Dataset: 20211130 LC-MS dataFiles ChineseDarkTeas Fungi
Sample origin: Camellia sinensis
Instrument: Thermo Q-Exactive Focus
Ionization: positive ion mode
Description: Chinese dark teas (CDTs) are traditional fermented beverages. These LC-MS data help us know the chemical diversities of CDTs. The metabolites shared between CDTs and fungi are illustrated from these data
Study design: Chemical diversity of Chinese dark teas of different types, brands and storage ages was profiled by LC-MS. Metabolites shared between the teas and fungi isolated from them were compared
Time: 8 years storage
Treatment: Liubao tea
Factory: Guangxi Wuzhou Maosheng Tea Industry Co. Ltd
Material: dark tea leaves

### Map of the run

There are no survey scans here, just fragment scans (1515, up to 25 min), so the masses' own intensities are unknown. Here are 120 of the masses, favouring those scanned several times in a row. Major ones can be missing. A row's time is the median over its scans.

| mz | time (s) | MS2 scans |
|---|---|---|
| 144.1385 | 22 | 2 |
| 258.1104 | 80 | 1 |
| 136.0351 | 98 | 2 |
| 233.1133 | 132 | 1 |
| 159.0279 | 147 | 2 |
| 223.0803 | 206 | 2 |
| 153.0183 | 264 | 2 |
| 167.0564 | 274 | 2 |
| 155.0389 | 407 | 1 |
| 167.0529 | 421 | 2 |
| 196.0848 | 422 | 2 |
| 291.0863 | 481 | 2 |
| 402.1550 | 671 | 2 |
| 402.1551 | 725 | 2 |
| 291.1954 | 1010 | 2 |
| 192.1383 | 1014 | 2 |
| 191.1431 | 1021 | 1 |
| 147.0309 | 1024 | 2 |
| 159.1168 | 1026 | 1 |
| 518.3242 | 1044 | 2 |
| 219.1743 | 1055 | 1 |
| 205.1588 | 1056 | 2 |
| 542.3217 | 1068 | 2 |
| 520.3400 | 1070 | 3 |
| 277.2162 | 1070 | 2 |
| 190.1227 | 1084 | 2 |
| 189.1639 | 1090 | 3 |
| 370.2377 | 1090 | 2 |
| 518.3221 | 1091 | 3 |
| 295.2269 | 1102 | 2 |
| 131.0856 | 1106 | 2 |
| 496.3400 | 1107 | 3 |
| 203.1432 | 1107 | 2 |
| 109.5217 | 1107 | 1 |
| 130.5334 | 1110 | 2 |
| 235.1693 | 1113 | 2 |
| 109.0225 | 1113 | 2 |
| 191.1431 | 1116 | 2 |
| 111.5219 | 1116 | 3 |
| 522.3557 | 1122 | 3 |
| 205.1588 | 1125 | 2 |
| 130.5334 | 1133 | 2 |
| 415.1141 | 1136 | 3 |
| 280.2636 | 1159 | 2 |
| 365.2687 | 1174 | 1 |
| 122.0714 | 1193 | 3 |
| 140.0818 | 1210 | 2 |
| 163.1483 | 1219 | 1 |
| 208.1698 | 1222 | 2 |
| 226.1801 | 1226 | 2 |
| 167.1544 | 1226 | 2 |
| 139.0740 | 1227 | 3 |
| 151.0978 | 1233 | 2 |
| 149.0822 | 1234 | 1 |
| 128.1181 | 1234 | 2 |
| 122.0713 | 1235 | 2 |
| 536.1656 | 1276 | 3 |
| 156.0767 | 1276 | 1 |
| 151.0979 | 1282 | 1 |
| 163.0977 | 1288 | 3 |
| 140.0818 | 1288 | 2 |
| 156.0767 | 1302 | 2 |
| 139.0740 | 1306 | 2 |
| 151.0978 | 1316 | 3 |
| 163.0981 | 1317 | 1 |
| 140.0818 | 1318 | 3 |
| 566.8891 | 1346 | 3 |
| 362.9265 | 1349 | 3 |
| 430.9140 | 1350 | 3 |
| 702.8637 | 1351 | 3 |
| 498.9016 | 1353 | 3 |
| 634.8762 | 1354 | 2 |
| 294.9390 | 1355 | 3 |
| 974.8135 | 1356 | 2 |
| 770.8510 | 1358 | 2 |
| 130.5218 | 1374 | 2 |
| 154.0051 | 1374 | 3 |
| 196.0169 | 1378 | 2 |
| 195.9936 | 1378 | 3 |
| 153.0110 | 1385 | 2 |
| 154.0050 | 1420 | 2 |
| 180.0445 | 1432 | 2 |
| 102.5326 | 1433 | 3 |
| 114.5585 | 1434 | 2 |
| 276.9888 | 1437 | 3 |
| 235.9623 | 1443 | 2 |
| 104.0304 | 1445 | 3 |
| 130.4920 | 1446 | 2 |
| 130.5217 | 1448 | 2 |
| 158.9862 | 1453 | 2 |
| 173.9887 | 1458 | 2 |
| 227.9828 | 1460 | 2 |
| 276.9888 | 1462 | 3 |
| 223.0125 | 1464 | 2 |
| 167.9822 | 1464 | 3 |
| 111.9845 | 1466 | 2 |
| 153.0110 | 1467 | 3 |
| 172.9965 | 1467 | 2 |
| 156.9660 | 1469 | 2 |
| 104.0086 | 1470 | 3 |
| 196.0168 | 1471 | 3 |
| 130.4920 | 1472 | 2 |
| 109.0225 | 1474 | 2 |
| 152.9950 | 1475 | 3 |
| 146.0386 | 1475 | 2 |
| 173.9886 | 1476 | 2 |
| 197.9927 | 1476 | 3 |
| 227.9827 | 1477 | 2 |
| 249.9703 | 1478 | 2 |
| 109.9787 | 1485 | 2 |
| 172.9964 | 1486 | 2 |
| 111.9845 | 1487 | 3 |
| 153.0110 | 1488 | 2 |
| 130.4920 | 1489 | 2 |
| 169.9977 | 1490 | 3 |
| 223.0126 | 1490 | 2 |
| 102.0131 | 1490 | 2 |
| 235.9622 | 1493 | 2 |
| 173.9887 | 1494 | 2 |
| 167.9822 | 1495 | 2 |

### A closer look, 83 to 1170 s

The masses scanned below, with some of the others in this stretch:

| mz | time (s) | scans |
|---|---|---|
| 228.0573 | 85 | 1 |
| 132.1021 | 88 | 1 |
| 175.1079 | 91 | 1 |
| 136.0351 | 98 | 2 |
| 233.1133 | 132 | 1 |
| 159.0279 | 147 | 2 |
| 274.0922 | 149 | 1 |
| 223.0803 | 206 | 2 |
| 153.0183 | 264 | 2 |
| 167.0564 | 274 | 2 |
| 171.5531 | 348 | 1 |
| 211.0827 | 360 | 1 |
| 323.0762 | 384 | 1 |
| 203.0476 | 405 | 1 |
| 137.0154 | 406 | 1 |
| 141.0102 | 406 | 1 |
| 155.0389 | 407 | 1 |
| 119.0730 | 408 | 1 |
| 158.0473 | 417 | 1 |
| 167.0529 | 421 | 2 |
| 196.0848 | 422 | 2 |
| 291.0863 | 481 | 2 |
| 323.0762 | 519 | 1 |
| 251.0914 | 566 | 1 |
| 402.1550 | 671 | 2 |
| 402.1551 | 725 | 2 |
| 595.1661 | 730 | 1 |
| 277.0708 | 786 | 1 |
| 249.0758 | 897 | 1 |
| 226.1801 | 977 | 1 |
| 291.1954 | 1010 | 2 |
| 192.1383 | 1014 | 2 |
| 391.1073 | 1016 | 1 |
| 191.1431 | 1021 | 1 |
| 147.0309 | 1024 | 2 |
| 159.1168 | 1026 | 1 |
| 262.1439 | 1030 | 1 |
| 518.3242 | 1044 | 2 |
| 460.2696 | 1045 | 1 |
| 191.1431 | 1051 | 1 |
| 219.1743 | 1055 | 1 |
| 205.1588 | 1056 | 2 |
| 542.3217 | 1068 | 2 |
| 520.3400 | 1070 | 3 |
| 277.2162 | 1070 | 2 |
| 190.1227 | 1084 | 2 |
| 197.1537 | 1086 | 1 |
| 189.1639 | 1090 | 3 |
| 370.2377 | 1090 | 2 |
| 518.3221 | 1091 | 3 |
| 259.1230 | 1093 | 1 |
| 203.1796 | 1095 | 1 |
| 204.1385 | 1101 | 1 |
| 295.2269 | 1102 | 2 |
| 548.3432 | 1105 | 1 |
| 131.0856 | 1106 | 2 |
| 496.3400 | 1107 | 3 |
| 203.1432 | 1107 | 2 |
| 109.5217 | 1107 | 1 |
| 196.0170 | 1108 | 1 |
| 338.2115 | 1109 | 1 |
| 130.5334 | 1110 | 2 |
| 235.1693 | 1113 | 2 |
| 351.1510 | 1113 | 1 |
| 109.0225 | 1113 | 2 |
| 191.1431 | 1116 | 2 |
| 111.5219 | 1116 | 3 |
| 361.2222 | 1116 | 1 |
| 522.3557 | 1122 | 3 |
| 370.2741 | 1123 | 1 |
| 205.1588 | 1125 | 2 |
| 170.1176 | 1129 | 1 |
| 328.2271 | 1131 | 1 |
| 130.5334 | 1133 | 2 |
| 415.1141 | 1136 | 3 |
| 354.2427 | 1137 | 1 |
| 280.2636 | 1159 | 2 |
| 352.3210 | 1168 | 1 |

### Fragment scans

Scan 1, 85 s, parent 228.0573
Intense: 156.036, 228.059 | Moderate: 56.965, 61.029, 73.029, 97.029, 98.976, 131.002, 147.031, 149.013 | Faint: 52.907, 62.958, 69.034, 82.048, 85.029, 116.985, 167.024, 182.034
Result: By mass alone: 73.029 C3H5O2+.

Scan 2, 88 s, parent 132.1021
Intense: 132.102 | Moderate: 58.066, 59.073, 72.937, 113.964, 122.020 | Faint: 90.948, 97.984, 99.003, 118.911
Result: The ion is C6H14NO2+.

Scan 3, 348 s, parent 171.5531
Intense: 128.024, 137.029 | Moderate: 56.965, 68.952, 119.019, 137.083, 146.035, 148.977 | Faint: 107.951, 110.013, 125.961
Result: Unassigned.

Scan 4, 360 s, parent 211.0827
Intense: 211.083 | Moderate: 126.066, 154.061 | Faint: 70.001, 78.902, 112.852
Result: Tentatively 1,3,7-trimethyluric acid, Cn1c(=O)c2c(nc(O)n2C)n(C)c1=O or a related isomer (C8H10N4O3, [M+H]+).
Fragment ions: 211.083 = C8H11N4O3+ (precursor); 154.061 = C6H8N3O2+ (loss of C2H3NO); 126.066 = C5H8N3O+ (loss of C3H3NO2)
Candidates for C8H10N4O3 [M+H]+, with the chance of each: 1,3,7-trimethyluric acid, Cn1c(=O)c2c(nc(O)n2C)n(C)c1=O, p=0.44; 1,3,9-trimethyluric acid, Cn1c(=O)c2[nH]c(=O)n(C)c2n(C)c1=O, p=0.24; not listed, p=0.32

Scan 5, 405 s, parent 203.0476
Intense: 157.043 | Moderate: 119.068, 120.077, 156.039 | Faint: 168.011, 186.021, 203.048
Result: Likely iron adduct ion: FeC6H15N2O2+.

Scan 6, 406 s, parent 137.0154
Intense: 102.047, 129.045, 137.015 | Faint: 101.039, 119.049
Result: Tentative composition C8H6Cl+.
Fragment ions: 137.015 = C8H6Cl+ (precursor); 102.047 = C8H6+•; 101.039 = C8H5+ (loss of HCl)

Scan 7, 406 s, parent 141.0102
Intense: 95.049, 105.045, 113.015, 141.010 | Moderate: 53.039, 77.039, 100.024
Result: Ion C7H6ClO+, likely [M+H]+ of C7H5ClO; structure open.

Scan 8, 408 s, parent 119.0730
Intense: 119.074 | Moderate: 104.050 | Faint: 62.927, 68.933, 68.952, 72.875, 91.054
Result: By mass alone: 104.050 C7H6N+, 91.054 C7H7+.

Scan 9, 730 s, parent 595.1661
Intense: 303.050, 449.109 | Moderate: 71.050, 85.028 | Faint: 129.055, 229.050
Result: Putatively Quercetin-3,7-O-alpha-L-dirhamnopyranoside (C27H30O15, [M+H]+): CC1OC(Oc2cc(O)c3c(=O)c(OC4OC(C)C(O)C(O)C4O)c(-c4ccc(O)c(O)c4)oc3c2)C(O)C(O)C1O A positional isomer or stereoisomer could give the same spectrum.
Fragment ions: 449.109 = C21H21O11+; 303.050 = C15H11O7+; 129.055 = C6H9O3+; 85.028 = C4H5O2+; 71.050 = C4H7O+

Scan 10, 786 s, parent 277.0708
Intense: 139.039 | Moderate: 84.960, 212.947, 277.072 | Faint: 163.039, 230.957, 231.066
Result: The ion is C14H13O6+.
Fragment ions: 277.072 = C14H13O6+ (precursor); 231.066 = C13H11O4+ (loss of CH2O2); 163.039 = C9H7O3+; 139.039 = C7H7O3+

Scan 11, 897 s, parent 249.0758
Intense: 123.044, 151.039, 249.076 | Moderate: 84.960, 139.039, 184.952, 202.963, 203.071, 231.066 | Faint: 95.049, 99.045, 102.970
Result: Ion C13H13O5+, likely [M+H]+ of C13H12O5; structure open.
Fragment ions: 249.076 = C13H13O5+ (precursor); 231.066 = C13H11O4+ (loss of H2O); 203.071 = C12H11O3+ (loss of CH2O2); 151.039 = C8H7O3+ (loss of C5H6O2); 139.039 = C7H7O3+; 123.044 = C7H7O2+; 99.045 = C5H7O2+; 95.049 = C6H7O+
Candidates for C13H12O5 [M+H]+, with the chance of each: xanthocerin, CC1=CC(=O)OC2Cc3c(O)cc(O)cc3OC12, p=0.06; 2-[(3,5-dihydroxyphenyl)methyl]benzene-1,3,5-triol, Oc1cc(O)cc(Cc2c(O)cc(O)cc2O)c1, p=0.05; not listed, p=0.89

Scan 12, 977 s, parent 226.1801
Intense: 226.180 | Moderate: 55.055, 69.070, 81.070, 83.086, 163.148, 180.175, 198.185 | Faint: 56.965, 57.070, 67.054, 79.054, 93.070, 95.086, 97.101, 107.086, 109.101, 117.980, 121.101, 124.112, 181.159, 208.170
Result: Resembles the [M+H-H2O]+ spectrum of FA 13:1;O2 (m/z 227.1642); the precursor differs by +HN -O. Ion formula C13H24NO2+. Suggests O replaced by NH (such as acid to amide). The scaffold is a hypothesis.
Fragment ions: 226.180 = C13H24NO2+ (precursor); 181.159 = C12H21O+ (loss of CH3NO); 180.175 = C12H22N+ (loss of CH2O2); 163.148 = C12H19+ (loss of CH5NO2); 124.112 = C8H14N+; 121.101 = C9H13+; 109.101 = C8H13+; 107.086 = C8H11+; 97.101 = C7H13+; 95.086 = C7H11+; 93.070 = C7H9+; 83.086 = C6H11+; 81.070 = C6H9+; 79.054 = C6H7+; 69.070 = C5H9+; 67.054 = C5H7+; 57.070 = C4H9+; 55.055 = C4H7+

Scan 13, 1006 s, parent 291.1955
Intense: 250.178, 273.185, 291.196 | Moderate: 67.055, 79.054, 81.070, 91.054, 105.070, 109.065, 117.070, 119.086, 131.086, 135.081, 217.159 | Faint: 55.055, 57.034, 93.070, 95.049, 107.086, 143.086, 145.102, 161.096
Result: The ion is C18H27O3+.
Fragment ions: 291.196 = C18H27O3+ (precursor); 273.185 = C18H25O2+ (loss of H2O); 217.159 = C15H21O+ (loss of C3H6O2); 161.096 = C11H13O+; 145.102 = C11H13+; 143.086 = C11H11+; 135.081 = C9H11O+; 131.086 = C10H11+; 119.086 = C9H11+; 117.070 = C9H9+; 109.065 = C7H9O+; 107.086 = C8H11+; 105.070 = C8H9+; 95.049 = C6H7O+; 93.070 = C7H9+; 91.054 = C7H7+; 81.070 = C6H9+; 79.054 = C6H7+; 67.055 = C5H7+; 57.034 = C3H5O+; 55.055 = C4H7+

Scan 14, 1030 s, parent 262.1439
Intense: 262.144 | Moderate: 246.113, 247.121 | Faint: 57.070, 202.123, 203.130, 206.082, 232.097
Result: Ion C15H20NO3+, likely [M+H]+ of C15H19NO3; structure open. Class: Benzoxazoles.
Fragment ions: 262.144 = C15H20NO3+ (precursor); 247.121 = C14H17NO3+•; 246.113 = C14H16NO3+ (loss of CH4); 232.097 = C13H14NO3+ (loss of C2H6); 206.082 = C11H12NO3+ (loss of C4H8); 203.130 = C13H17NO+•; 202.123 = C13H16NO+ (loss of C2H4O2); 57.070 = C4H9+

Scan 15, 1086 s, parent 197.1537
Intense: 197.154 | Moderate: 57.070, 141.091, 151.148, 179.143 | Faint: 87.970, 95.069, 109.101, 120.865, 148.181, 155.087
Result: The ion is C12H21O2+.
Fragment ions: 197.154 = C12H21O2+ (precursor); 179.143 = C12H19O+ (loss of H2O); 151.148 = C11H19+ (loss of CH2O2); 141.091 = C8H13O2+ (loss of C4H8); 109.101 = C8H13+ (loss of C4H8O2); 57.070 = C4H9+

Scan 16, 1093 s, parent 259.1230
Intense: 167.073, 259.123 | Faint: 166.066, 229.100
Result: Ion C18H15N2+, likely [M+H]+ of C18H14N2; structure open.
Fragment ions: 259.123 = C18H15N2+ (precursor); 167.073 = C12H9N+•; 166.066 = C12H8N+ (loss of C6H7N)
Candidates for C18H14N2 [M+H]+, with the chance of each: N-phenylcarbazol-9-amine, c1ccc(Nn2c3ccccc3c3ccccc32)cc1, p=0.39; not listed, p=0.61

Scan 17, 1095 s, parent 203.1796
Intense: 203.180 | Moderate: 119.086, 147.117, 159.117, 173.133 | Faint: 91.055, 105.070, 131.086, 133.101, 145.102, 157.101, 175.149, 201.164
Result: The ion is C15H23+.
Fragment ions: 203.180 = C15H23+ (precursor); 175.149 = C13H19+ (loss of C2H4); 173.133 = C13H17+ (loss of C2H6); 159.117 = C12H15+ (loss of C3H8); 147.117 = C11H15+ (loss of C4H8); 145.102 = C11H13+ (loss of C4H10); 133.101 = C10H13+ (loss of C5H10); 131.086 = C10H11+ (loss of C5H12); 119.086 = C9H11+ (loss of C6H12); 105.070 = C8H9+ (loss of C7H14); 91.055 = C7H7+

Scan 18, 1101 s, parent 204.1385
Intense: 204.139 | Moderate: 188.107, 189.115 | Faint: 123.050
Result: Ion C13H18NO+, likely [M+H]+ of C13H17NO; structure open.
Fragment ions: 204.139 = C13H18NO+ (precursor); 189.115 = C12H15NO+•; 188.107 = C12H14NO+ (loss of CH4)
Candidates for C13H17NO [M+H]+, with the chance of each: 5-methoxy-1,3,3-trimethyl-2-methylideneindole, C=C1N(C)c2ccc(OC)cc2C1(C)C, p=0.07; 1-methyl-8-prop-2-enyl-3,4-dihydro-2H-quinolin-6-ol, C=CCc1cc(O)cc2c1N(C)CCC2, p=0.05; not listed, p=0.88

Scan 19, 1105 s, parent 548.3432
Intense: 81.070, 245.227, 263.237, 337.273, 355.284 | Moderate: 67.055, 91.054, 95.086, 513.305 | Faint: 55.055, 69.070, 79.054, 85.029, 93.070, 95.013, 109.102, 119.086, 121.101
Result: Ion C27H50NO10+, likely [M+NH4]+ of C27H46O10; structure open.
Fragment ions: 355.284 = C21H39O4+; 337.273 = C21H37O3+; 263.237 = C18H31O+; 245.227 = C18H29+; 121.101 = C9H13+; 119.086 = C9H11+; 109.102 = C8H13+; 95.086 = C7H11+; 95.013 = C5H3O2+; 93.070 = C7H9+; 91.054 = C7H7+; 85.029 = C4H5O2+; 81.070 = C6H9+; 79.054 = C6H7+; 69.070 = C5H9+; 67.055 = C5H7+; 55.055 = C4H7+
Candidates for C27H46O10 [M+NH4]+, with the chance of each: CCCCCC=CCC=CCCCCCCCC(=O)OCC(O)COC1OC(C(=O)O)C(O)C(O)C1O, p=0.26; not listed, p=0.74

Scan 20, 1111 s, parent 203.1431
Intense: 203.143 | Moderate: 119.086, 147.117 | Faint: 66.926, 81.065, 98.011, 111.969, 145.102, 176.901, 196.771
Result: The ion is C14H19O+.
Fragment ions: 203.143 = C14H19O+ (precursor); 147.117 = C11H15+ (loss of C3H4O); 145.102 = C11H13+ (loss of C3H6O); 119.086 = C9H11+ (loss of C5H8O)
Candidates for C14H18O [M+H]+, with the chance of each: 2,3,4,5,6,7-hexamethyl-1-benzofuran, Cc1oc2c(C)c(C)c(C)c(C)c2c1C, p=0.05; 3,3,6,8-tetramethyl-2,4-dihydronaphthalen-1-one, Cc1cc(C)c2c(c1)CC(C)(C)CC2=O, p=0.05; not listed, p=0.90

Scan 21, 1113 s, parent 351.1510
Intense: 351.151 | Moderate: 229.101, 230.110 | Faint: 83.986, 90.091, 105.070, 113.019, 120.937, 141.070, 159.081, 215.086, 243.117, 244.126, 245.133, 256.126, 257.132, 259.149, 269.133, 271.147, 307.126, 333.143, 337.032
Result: Formula only (level 4): ion C22H24O2P+; adduct uncertain.

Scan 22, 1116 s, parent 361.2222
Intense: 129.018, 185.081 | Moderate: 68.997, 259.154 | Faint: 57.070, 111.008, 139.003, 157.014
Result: Neutral formula C18H32O7 ([M+H]+); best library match Tributyl citrate, SMILES CCCCOC(=O)CC(O)(CC(=O)OCCCC)C(=O)OCCCC.
Fragment ions: 259.154 = C13H23O5+; 185.081 = C9H13O4+; 157.014 = C6H5O5+; 129.018 = C5H5O4+; 111.008 = C5H3O3+

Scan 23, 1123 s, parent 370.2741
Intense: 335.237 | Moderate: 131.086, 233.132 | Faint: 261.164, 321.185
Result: The ion is C24H36NO2+.
Fragment ions: 335.237 = C24H31O+ (loss of H2O + NH3); 131.086 = C10H11+

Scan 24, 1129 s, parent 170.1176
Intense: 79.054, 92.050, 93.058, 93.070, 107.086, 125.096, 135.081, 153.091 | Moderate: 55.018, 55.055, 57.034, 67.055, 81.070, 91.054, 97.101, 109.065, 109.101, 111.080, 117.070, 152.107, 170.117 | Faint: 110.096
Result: The ion is C9H16NO2+.
Fragment ions: 170.117 = C9H16NO2+ (precursor); 153.091 = C9H13O2+ (loss of NH3); 152.107 = C9H14NO+ (loss of H2O); 135.081 = C9H11O+ (loss of H2O + NH3); 125.096 = C8H13O+ (loss of CH3NO); 117.070 = C9H9+ (loss of 2 H2O + NH3); 111.080 = C7H11O+ (loss of C2H5NO); 110.096 = C7H12N+ (loss of C2H4O2); 109.101 = C8H13+ (loss of CH3NO2); 109.065 = C7H9O+ (loss of C2H7NO); 107.086 = C8H11+ (loss of CH5NO2); 97.101 = C7H13+ (loss of C2H3NO2); 93.070 = C7H9+ (loss of C2H7NO2); 93.058 = C6H7N+•; 92.050 = C6H6N+; 91.054 = C7H7+; 81.070 = C6H9+ (loss of C3H7NO2); 79.054 = C6H7+ (loss of C3H9NO2); 67.055 = C5H7+; 57.034 = C3H5O+; 55.055 = C4H7+; 55.018 = C3H3O+

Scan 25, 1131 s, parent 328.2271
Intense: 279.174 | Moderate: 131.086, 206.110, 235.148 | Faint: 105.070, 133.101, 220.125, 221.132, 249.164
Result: Ion C21H30NO2+, likely [M+NH4]+ of C21H26O2; structure open.
Fragment ions: 279.174 = C20H23O+; 249.164 = C19H21+; 235.148 = C18H19+; 133.101 = C10H13+; 131.086 = C10H11+; 105.070 = C8H9+

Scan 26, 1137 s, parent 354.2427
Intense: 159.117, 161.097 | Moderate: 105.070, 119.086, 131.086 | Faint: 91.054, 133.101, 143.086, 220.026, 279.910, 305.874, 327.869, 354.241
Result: Ion C23H32NO2+, likely [M+NH4]+ of C23H28O2; structure open.
Fragment ions: 354.241 = C23H32NO2+ (precursor); 161.097 = C11H13O+; 159.117 = C12H15+; 143.086 = C11H11+; 133.101 = C10H13+; 131.086 = C10H11+; 119.086 = C9H11+; 105.070 = C8H9+; 91.054 = C7H7+

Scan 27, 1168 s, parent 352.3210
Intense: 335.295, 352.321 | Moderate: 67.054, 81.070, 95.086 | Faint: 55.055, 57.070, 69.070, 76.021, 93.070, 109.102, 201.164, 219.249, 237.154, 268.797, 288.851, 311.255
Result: The ion is C22H42NO2+.
Fragment ions: 352.321 = C22H42NO2+ (precursor); 335.295 = C22H39O2+ (loss of NH3); 109.102 = C8H13+; 95.086 = C7H11+; 93.070 = C7H9+; 81.070 = C6H9+; 69.070 = C5H9+; 67.054 = C5H7+; 57.070 = C4H9+; 55.055 = C4H7+

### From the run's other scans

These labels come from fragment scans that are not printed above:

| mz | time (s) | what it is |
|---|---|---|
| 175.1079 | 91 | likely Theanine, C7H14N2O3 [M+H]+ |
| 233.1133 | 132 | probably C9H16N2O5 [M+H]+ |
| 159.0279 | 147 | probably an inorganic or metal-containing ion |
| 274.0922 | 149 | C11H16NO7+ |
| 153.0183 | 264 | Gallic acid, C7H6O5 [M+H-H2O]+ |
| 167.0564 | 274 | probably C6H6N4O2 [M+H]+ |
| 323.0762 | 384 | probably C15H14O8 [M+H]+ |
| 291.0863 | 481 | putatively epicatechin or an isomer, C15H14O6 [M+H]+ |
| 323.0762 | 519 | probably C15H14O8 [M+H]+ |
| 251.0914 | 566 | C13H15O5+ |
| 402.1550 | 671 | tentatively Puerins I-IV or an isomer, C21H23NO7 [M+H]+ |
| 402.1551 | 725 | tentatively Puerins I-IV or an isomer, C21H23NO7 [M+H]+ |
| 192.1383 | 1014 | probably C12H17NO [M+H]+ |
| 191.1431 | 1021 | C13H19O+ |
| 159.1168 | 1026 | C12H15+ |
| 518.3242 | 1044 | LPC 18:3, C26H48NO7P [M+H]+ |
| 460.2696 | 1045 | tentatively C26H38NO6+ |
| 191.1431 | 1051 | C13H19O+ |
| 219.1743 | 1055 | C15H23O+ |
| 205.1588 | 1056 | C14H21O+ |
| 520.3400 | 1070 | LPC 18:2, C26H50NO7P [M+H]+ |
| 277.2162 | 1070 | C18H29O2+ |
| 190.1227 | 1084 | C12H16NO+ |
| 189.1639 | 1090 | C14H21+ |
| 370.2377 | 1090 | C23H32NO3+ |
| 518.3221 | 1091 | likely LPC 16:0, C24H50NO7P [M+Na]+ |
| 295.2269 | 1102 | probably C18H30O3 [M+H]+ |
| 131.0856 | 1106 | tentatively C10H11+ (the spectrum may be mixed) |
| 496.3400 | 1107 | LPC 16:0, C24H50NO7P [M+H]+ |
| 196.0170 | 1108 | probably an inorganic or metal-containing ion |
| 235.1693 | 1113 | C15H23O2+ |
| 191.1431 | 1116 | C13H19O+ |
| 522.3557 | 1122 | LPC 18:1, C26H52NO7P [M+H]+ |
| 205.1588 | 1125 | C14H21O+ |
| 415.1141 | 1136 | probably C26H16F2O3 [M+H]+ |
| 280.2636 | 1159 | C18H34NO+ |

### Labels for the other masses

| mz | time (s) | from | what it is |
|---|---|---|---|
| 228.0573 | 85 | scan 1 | unlabelled |
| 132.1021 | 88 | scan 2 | probably C6H14NO2+ |
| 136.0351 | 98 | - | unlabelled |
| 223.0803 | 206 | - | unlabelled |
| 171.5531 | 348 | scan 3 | unlabelled |
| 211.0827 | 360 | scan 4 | tentatively 1,3,7-trimethyluric acid or an isomer, C8H10N4O3 [M+H]+ |
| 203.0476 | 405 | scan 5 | probably an iron adduct ion |
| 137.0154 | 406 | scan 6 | tentatively C8H6Cl+ |
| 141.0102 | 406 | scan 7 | probably C7H5ClO [M+H]+ |
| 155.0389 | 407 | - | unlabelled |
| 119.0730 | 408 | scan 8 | unlabelled |
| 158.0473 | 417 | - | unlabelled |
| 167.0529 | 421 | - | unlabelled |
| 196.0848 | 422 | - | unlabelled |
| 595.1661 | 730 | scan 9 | putatively Quercetin-3,7-O-alpha-L-dirhamnopyranoside or an isomer, C27H30O15 [M+H]+ |
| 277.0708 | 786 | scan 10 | C14H13O6+ |
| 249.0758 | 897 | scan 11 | probably C13H12O5 [M+H]+ |
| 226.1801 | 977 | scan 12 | C13H24NO2+ |
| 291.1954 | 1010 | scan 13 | C18H27O3+ |
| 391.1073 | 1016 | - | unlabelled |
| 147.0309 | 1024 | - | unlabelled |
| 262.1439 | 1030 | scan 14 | probably C15H19NO3 [M+H]+ |
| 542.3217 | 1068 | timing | probably [M+Na]+ of the molecule that gives 520.3400 (LPC 18:2) |
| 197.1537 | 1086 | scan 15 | C12H21O2+ |
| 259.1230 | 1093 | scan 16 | probably C18H14N2 [M+H]+ |
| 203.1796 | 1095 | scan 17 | C15H23+ |
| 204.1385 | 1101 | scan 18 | probably C13H17NO [M+H]+ |
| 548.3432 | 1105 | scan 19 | probably C27H46O10 [M+NH4]+ |
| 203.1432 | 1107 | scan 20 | C14H19O+ |
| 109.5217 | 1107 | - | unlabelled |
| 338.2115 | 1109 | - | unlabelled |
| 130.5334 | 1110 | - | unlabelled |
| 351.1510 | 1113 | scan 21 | C22H24O2P+ |
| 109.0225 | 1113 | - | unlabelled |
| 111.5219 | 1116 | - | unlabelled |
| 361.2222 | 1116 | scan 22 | putatively Tributyl citrate, C18H32O7 [M+H]+, usually a lab contaminant |
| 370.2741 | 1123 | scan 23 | C24H36NO2+ |
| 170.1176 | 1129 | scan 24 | C9H16NO2+ |
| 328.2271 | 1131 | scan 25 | probably C21H26O2 [M+NH4]+ |
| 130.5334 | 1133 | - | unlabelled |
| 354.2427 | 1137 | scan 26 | probably C23H28O2 [M+NH4]+ |
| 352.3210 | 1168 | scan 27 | C22H42NO2+ |

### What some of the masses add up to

- At 1070 s, 2 masses probably come from one molecule, LPC 18:2 (C26H50NO7P): 520.3400 [M+H]+ and 542.3217 [M+Na]+.